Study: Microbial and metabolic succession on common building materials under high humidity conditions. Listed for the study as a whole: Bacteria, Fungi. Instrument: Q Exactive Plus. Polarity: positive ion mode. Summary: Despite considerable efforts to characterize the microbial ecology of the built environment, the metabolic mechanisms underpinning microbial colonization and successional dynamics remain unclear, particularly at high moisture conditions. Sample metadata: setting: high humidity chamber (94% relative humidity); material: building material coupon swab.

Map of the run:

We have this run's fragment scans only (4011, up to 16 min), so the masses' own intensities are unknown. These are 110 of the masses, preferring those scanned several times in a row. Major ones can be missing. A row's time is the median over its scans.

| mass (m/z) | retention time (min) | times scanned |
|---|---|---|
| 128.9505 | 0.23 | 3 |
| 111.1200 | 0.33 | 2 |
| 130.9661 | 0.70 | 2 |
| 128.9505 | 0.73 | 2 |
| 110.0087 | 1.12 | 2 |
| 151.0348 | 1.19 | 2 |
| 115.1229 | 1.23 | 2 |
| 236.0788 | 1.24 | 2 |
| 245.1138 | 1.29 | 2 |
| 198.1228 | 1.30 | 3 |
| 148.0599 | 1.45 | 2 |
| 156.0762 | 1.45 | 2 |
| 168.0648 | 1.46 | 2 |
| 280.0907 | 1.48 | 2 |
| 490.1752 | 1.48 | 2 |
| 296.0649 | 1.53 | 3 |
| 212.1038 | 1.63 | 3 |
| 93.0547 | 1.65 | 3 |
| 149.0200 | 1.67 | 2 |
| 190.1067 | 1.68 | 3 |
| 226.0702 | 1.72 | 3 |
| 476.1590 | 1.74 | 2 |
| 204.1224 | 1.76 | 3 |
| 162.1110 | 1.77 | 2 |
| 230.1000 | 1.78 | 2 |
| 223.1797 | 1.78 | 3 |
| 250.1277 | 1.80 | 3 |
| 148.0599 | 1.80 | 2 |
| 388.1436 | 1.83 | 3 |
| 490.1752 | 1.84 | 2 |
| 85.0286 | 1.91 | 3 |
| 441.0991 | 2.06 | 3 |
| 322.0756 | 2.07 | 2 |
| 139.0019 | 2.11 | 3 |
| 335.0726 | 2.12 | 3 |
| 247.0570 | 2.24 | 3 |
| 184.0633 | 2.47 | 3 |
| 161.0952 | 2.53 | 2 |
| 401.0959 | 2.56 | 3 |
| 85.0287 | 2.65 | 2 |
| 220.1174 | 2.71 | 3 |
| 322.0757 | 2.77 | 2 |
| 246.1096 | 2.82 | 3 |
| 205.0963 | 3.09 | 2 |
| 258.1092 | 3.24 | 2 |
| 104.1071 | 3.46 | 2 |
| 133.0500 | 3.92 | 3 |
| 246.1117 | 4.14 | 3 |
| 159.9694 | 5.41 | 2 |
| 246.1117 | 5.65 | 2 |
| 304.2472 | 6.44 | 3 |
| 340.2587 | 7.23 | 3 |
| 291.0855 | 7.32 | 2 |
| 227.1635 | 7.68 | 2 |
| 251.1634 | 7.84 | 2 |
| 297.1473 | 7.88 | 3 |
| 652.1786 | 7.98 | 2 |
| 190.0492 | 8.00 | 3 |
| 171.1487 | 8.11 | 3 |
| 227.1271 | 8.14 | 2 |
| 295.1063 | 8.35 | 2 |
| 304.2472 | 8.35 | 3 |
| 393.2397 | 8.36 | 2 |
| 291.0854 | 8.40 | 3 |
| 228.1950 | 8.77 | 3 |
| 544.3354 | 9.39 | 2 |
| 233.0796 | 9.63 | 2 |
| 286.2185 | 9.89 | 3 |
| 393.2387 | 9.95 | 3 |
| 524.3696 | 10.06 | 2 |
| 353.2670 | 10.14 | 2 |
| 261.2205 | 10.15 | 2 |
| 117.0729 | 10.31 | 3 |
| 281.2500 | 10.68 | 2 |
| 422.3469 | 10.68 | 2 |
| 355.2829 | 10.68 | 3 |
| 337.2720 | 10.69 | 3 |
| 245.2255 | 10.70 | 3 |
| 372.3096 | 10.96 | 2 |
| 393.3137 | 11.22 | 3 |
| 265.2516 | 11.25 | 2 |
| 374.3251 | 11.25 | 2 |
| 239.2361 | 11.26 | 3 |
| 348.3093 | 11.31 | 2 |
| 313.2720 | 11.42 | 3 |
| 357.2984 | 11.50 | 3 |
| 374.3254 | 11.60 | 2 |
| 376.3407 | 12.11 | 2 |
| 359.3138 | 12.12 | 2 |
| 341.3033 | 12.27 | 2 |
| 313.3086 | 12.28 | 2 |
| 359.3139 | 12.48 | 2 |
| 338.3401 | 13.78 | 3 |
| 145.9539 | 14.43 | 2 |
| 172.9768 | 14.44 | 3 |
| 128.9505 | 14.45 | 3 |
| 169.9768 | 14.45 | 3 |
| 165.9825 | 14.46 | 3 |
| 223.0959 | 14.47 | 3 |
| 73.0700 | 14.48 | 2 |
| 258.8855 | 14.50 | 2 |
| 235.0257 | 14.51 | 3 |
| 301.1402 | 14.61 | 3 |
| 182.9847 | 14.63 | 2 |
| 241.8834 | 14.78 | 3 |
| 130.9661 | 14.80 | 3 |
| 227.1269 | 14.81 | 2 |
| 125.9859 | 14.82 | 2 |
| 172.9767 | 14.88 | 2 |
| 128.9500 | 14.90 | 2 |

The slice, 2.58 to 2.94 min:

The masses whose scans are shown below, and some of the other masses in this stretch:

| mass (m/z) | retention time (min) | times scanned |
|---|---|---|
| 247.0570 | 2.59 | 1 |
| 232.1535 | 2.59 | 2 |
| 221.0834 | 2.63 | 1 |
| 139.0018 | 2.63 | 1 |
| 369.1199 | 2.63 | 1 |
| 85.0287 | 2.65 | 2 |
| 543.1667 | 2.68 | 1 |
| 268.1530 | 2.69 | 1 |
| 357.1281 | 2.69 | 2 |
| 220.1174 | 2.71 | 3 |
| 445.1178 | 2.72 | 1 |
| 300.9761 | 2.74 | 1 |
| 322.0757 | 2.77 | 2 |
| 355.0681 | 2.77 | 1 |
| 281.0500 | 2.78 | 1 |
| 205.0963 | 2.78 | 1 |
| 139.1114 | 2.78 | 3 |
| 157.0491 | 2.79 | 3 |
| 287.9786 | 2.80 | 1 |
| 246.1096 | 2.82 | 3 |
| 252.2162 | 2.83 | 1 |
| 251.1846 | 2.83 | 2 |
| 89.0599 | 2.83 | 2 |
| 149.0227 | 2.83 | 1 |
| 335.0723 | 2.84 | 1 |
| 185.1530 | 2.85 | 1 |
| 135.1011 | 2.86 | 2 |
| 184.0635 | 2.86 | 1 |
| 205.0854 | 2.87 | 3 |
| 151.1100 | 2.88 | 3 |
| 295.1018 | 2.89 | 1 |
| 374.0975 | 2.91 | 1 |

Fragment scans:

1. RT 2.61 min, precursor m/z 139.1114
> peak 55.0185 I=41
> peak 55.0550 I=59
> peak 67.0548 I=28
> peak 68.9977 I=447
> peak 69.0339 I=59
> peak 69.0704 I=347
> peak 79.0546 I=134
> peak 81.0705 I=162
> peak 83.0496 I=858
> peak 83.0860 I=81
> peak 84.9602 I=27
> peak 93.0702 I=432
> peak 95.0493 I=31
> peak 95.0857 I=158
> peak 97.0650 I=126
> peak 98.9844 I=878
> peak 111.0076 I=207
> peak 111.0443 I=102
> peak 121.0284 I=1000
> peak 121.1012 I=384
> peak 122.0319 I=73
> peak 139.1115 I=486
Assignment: Likely formula C9H14O ([M+H]+, ion C9H15O+).

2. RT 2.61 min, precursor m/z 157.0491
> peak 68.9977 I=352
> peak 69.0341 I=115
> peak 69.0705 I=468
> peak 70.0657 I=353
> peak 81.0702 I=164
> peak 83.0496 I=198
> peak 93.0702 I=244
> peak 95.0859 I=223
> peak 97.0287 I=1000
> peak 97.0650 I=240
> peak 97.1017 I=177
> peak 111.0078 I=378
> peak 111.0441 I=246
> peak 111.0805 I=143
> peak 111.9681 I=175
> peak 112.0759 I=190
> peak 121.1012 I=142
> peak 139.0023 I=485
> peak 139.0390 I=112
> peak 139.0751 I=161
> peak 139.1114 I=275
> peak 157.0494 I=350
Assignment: Losses from the precursor: CH2O2 to 111.0441, C2H6O to 111.0078, C2H4O2 to 97.0287, C2H2O3 to 83.0496. By mass alone: 139.0390 C7H7O3+, 111.0441 C6H7O2+, 111.0078 C5H3O3+, 97.0650 C6H9O+, 97.0287 C5H5O2+, 83.0496 C5H7O+, 81.0702 C6H9+, 69.0705 C5H9+, 69.0341 C4H5O+. No confident formula. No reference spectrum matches.

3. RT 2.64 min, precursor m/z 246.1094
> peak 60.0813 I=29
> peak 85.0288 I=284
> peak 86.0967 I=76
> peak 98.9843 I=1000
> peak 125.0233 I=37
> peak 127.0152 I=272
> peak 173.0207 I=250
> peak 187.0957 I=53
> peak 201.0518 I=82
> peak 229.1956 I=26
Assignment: Ranked ion formulas (unconfirmed): C7H21NO6P+, score 0.67; C12H17NNaO3+, score 0.10. Under C7H21NO6P+: assigned product ions: 201.0518 C5H14O6P+, 173.0207 C3H10O6P+, 127.0152 C2H8O4P+, 98.9843 H4O4P+, 86.0967 C5H12N+, 85.0288 C4H5O2+. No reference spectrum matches.

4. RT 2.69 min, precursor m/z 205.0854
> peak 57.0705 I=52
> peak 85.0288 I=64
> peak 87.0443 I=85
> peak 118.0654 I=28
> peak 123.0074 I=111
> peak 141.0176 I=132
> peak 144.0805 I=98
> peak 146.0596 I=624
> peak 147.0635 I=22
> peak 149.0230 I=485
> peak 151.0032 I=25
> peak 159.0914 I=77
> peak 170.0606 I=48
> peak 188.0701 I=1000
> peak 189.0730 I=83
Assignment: Ion formula probably C12H13O3+. This scan alone may not settle the call. Much of the strong signal is not assigned to this ion.

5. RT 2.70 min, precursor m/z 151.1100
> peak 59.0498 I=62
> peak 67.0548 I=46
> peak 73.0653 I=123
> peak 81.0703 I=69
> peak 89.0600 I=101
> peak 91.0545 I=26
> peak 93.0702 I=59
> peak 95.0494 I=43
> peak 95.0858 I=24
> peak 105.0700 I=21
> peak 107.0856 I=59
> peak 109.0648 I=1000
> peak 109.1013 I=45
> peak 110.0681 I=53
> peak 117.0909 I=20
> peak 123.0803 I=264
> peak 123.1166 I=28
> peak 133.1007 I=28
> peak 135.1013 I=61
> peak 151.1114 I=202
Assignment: Likely formula C10H14O ([M+H]+, ion C10H15O+).
Fragment ions:
59.0498 C3H7O+ loss of C7H8
67.0548 C5H7+ loss of C5H8O
73.0653 C4H9O+ loss of C6H6
81.0703 C6H9+ loss of C4H6O
93.0702 C7H9+ loss of C3H6O
95.0494 C6H7O+ loss of C4H8
107.0856 C8H11+ loss of C2H4O
109.0648 C7H9O+ loss of C3H6
109.1013 C8H13+ loss of C2H2O
123.0803 C8H11O+ loss of C2H4
151.1114 C10H15O+ (precursor)
Structure candidates for C10H14O [M+H]+, most likely first:
2-Methyl-5-(prop-1-en-2-yl)cyclohex-3-enone, C=C(C)C1C=CC(C)C(=O)C1 43%
1s-(-)-Verbenone, CC1=CC(=O)C2CC1C2(C)C 9%
Carvone, C=C(C)C1CC=C(C)C(=O)C1 4%
something else 44%

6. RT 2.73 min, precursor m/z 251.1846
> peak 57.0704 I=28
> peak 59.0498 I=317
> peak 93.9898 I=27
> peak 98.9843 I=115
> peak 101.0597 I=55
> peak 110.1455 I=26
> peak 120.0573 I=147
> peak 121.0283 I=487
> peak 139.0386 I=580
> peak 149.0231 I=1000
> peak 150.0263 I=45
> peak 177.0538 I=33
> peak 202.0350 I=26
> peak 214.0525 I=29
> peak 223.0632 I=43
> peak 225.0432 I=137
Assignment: Ion formula probably C12H27O5+. The call may need more than this one scan. Much of the strong signal is not assigned to this ion.

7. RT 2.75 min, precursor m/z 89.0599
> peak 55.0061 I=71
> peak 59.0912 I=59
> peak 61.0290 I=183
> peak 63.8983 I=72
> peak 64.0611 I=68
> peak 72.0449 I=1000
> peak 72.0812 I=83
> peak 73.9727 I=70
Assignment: Composition C4H9O2+; not identified further. This scan alone may not settle the call. Much of the strong signal is not assigned to this ion.

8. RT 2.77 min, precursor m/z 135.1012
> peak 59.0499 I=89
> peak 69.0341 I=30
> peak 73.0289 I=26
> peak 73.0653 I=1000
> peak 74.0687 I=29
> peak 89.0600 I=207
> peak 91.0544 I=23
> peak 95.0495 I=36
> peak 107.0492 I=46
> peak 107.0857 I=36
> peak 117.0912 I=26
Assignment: Likely 2-(2-Ethoxyethoxy)ethanol, CCOCCOCCO (C6H14O3, [M+H]+). Likely class: Organooxygen compounds.
Fragment ions:
59.0499 C3H7O+ loss of C3H8O2
73.0653 C4H9O+ (piece *CCOCC)
89.0600 C4H9O2+ loss of C2H6O
Structure candidates for C6H14O3 [M+H]+, most likely first:
2-(2-Ethoxyethoxy)ethanol, CCOCCOCCO 80%
something else 20%

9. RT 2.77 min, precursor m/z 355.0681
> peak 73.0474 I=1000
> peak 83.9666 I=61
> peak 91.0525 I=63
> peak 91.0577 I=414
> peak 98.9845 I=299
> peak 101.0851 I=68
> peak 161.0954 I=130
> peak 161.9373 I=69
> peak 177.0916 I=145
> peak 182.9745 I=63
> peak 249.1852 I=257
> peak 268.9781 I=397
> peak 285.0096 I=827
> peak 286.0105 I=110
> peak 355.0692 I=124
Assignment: Likely siloxane background ion.

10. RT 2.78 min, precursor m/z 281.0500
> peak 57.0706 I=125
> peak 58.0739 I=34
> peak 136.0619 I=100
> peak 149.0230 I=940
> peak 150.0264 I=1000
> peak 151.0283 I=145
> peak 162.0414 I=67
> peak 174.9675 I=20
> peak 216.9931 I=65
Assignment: By mass alone: 57.0706 C4H9+. No confident formula. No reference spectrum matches.

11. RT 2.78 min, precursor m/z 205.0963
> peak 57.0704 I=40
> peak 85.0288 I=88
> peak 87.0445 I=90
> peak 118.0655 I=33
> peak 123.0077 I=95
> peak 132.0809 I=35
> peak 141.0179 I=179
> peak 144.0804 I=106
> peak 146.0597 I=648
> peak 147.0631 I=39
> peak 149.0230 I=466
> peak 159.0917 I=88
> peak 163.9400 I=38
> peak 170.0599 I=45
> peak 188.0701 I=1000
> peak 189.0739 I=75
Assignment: Likely Tryptophan, NC(Cc1c[nH]c2ccccc12)C(=O)O (C11H12N2O2, [M+H]+). Likely class: Indoles and derivatives.
Fragment ions:
57.0704 C4H9+
85.0288 C4H5O2+
87.0445 C4H7O2+
144.0804 C10H10N+ loss of CH3NO2
146.0597 C9H8NO+ loss of C2H5NO
159.0917 C10H11N2+ tryptophan immonium
170.0599 C11H8NO+ loss of H2O + NH3
188.0701 C11H10NO2+ loss of NH3
Structure candidates for C11H12N2O2 [M+H]+, most likely first:
Tryptophan, NC(Cc1c[nH]c2ccccc12)C(=O)O 81%
something else 19%

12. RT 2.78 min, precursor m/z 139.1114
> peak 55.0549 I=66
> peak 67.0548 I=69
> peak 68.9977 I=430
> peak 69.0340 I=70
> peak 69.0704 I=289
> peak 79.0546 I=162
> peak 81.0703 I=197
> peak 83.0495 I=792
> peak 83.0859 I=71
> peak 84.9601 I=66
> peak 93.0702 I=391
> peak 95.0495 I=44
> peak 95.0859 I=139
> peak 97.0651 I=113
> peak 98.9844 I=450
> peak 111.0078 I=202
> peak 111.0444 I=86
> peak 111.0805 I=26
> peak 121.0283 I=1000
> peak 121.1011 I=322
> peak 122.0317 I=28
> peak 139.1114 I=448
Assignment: Likely formula C9H14O ([M+H]+, ion C9H15O+).
Fragment ions:
55.0549 C4H7+ loss of C5H8O
67.0548 C5H7+ loss of C4H8O
69.0340 C4H5O+ loss of C5H10
69.0704 C5H9+ loss of C4H6O
79.0546 C6H7+ loss of C3H8O
81.0703 C6H9+ loss of C3H6O
83.0495 C5H7O+ loss of C4H8
83.0859 C6H11+ loss of C3H4O
93.0702 C7H9+ loss of C2H6O
95.0495 C6H7O+ loss of C3H8
95.0859 C7H11+ loss of C2H4O
97.0651 C6H9O+ loss of C3H6
121.1011 C9H13+ loss of H2O
139.1114 C9H15O+ (precursor)
Structure candidates for C9H14O [M+H]+, most likely first:
Isophorone, CC1=CC(=O)CC(C)(C)C1 4%
7-methylocta-1,6-dien-3-one, C=CC(=O)CCC=C(C)C 4%
Trans,cis-2,6-Nonadienal, CCC=CCCC=CC=O 3%
something else 89%

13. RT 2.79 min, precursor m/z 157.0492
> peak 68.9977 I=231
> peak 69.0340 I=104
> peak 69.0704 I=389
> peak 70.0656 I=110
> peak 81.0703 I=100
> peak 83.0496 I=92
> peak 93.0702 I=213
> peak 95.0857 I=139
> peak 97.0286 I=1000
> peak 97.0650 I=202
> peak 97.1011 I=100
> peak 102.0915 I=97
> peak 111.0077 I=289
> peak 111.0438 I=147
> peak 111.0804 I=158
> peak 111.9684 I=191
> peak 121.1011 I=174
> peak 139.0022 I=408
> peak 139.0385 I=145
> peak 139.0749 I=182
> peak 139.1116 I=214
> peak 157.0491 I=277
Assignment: Losses from the precursor: H2O to 139.0385, CH2O2 to 111.0438, C2H6O to 111.0077, C2H4O2 to 97.0286. By mass alone: 111.0077 C5H3O3+, 97.0650 C6H9O+, 97.0286 C5H5O2+, 83.0496 C5H7O+, 81.0703 C6H9+, 69.0704 C5H9+, 69.0340 C4H5O+. No confident formula. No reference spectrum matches.

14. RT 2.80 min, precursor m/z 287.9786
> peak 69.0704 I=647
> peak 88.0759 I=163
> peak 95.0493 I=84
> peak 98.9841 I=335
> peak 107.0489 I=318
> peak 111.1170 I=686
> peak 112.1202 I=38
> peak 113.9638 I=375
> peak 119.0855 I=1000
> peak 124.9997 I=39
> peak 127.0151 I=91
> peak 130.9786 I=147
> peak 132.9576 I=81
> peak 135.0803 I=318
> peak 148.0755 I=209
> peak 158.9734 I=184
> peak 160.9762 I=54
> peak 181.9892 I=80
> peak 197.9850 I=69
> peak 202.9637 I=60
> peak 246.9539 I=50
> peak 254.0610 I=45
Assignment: By mass alone: 69.0704 C5H9+. No confident formula. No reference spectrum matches.

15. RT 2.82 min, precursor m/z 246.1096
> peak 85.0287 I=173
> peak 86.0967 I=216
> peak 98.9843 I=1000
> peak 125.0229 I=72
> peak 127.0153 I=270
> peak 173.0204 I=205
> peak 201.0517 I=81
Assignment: By mass alone: 86.0967 C5H12N+, 85.0287 C4H5O2+. Possible markers: 86.0967 (leucine or isoleucine immonium). Ranked ion formulas (unconfirmed): C7H21NO6P+, score 0.46. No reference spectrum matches.

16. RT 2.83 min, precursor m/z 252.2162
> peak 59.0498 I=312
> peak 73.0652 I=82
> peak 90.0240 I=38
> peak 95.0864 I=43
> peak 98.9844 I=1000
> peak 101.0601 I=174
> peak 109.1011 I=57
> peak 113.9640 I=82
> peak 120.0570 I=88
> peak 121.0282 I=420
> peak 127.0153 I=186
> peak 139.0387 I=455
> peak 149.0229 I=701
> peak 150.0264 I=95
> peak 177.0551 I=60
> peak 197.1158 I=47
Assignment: Ion formula probably C12H30NO4+. The call may need more than this one scan. Much of the strong signal is not assigned to this ion.

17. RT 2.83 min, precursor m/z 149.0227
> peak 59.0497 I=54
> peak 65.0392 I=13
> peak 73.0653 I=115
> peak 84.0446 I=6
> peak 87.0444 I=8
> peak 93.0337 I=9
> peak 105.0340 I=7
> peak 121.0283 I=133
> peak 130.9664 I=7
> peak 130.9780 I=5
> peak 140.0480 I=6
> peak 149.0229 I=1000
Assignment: Composition C8H5O3+; not identified further.

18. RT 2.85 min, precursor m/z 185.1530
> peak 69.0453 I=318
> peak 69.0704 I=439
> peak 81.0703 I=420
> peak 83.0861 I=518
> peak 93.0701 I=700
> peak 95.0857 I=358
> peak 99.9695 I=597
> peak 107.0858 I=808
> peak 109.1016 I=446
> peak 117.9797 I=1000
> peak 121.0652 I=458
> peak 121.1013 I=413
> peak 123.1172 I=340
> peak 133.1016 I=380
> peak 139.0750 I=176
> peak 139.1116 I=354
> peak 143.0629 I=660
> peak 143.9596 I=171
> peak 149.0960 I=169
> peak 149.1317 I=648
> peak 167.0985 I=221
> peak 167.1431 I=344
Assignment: Likely formula C11H20O2 ([M+H]+, ion C11H21O2+).
Fragment ions:
69.0704 C5H9+
81.0703 C6H9+
83.0861 C6H11+
93.0701 C7H9+
95.0857 C7H11+ loss of C4H10O2
107.0858 C8H11+
109.1016 C8H13+ loss of C3H8O2
121.1013 C9H13+
123.1172 C9H15+ loss of C2H6O2
133.1016 C10H13+
139.1116 C9H15O+ loss of C2H6O
149.1317 C11H17+ loss of 2 H2O
167.1431 C11H19O+ loss of H2O

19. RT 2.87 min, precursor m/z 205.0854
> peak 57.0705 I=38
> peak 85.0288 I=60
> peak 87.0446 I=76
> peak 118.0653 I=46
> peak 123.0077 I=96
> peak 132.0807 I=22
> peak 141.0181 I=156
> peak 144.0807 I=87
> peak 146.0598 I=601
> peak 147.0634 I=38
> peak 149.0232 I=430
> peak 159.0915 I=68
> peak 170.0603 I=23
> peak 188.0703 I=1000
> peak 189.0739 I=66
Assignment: Ion formula probably C12H13O3+. This scan alone may not settle the call. Much of the strong signal is not assigned to this ion.

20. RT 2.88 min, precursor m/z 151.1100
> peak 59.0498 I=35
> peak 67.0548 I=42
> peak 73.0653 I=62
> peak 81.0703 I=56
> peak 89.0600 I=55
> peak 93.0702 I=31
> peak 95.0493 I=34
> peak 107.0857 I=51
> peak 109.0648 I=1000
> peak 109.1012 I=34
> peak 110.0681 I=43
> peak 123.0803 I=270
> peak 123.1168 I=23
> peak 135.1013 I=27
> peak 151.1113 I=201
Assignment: Likely formula C10H14O ([M+H]+, ion C10H15O+).
Fragment ions:
67.0548 C5H7+ loss of C5H8O
73.0653 C4H9O+ loss of C6H6
81.0703 C6H9+ loss of C4H6O
107.0857 C8H11+ loss of C2H4O
109.0648 C7H9O+ loss of C3H6
123.0803 C8H11O+ loss of C2H4
151.1113 C10H15O+ (precursor)
Structure candidates for C10H14O [M+H]+, most likely first:
2-Methyl-5-(prop-1-en-2-yl)cyclohex-3-enone, C=C(C)C1C=CC(C)C(=O)C1 43%
1s-(-)-Verbenone, CC1=CC(=O)C2CC1C2(C)C 9%
Carvone, C=C(C)C1CC=C(C)C(=O)C1 4%
something else 44%

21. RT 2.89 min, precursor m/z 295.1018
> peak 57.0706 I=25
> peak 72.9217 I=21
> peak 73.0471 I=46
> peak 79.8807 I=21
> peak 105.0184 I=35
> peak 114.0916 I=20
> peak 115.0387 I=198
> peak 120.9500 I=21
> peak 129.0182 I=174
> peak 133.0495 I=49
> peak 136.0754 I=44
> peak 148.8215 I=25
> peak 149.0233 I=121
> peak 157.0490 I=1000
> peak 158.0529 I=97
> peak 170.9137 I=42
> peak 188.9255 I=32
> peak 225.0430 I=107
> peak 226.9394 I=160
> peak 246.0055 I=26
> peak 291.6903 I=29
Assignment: Ion formula probably C11H19O9+.
Fragment ions:
115.0387 C5H7O3+
129.0182 C5H5O4+
133.0495 C5H9O4+
149.0233 C8H5O3+
157.0490 C7H9O4+

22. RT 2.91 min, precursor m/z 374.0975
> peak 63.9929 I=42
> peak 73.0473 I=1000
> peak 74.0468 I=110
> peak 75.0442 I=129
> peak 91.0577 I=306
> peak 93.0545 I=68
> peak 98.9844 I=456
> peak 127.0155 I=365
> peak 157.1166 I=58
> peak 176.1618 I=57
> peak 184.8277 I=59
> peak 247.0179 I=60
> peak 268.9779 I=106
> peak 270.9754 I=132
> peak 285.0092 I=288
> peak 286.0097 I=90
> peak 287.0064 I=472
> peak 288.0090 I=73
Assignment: Likely metal adduct ion.

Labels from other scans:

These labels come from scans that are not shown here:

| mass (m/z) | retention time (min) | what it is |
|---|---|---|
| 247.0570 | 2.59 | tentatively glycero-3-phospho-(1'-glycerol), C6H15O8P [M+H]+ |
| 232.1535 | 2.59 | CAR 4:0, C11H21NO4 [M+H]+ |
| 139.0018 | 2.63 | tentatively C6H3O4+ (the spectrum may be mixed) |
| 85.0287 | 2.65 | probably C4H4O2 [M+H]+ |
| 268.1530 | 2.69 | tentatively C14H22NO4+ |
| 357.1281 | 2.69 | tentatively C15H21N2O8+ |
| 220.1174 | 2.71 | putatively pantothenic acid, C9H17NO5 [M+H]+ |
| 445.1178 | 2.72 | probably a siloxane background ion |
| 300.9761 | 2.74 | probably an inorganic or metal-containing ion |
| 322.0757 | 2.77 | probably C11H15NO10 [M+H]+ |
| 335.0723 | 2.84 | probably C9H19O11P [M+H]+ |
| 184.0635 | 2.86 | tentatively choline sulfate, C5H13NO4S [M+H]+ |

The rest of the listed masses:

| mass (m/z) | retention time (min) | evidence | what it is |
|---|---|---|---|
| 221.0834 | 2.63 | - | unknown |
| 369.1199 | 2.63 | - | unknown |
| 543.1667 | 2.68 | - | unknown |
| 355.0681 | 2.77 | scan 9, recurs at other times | probably a siloxane background ion (perhaps background, or a peak's tail) |
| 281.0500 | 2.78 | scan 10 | unknown |
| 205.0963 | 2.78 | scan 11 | likely Tryptophan, C11H12N2O2 [M+H]+ |
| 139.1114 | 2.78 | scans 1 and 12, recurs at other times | probably C9H14O [M+H]+ (perhaps background, or a peak's tail) |
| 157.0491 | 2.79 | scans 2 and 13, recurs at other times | unknown (perhaps background, or a peak's tail) |
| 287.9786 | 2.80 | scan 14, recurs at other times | unknown (perhaps background, or a peak's tail) |
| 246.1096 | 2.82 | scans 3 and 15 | unknown |
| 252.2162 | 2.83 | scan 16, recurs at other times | tentatively C12H30NO4+ (the spectrum may be mixed) (perhaps background, or a peak's tail) |
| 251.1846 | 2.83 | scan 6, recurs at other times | tentatively C12H27O5+ (the spectrum may be mixed) (perhaps background, or a peak's tail) |
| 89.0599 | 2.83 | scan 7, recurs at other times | probably C4H9O2+ (the spectrum may be mixed) (perhaps background, or a peak's tail) |
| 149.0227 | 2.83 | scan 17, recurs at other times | probably C8H5O3+ (perhaps background, or a peak's tail) |
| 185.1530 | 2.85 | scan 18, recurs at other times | probably C11H20O2 [M+H]+ (perhaps background, or a peak's tail) |
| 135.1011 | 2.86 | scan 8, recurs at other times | likely 2-(2-Ethoxyethoxy)ethanol, C6H14O3 [M+H]+, usually a lab contaminant (perhaps background, or a peak's tail) |
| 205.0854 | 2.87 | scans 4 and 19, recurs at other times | tentatively C12H13O3+ (the spectrum may be mixed) (perhaps background, or a peak's tail) |
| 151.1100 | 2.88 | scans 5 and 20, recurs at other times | probably C10H14O [M+H]+ (perhaps background, or a peak's tail) |
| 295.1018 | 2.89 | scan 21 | tentatively C11H19O9+ |
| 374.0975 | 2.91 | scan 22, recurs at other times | probably a metal adduct ion (perhaps background, or a peak's tail) |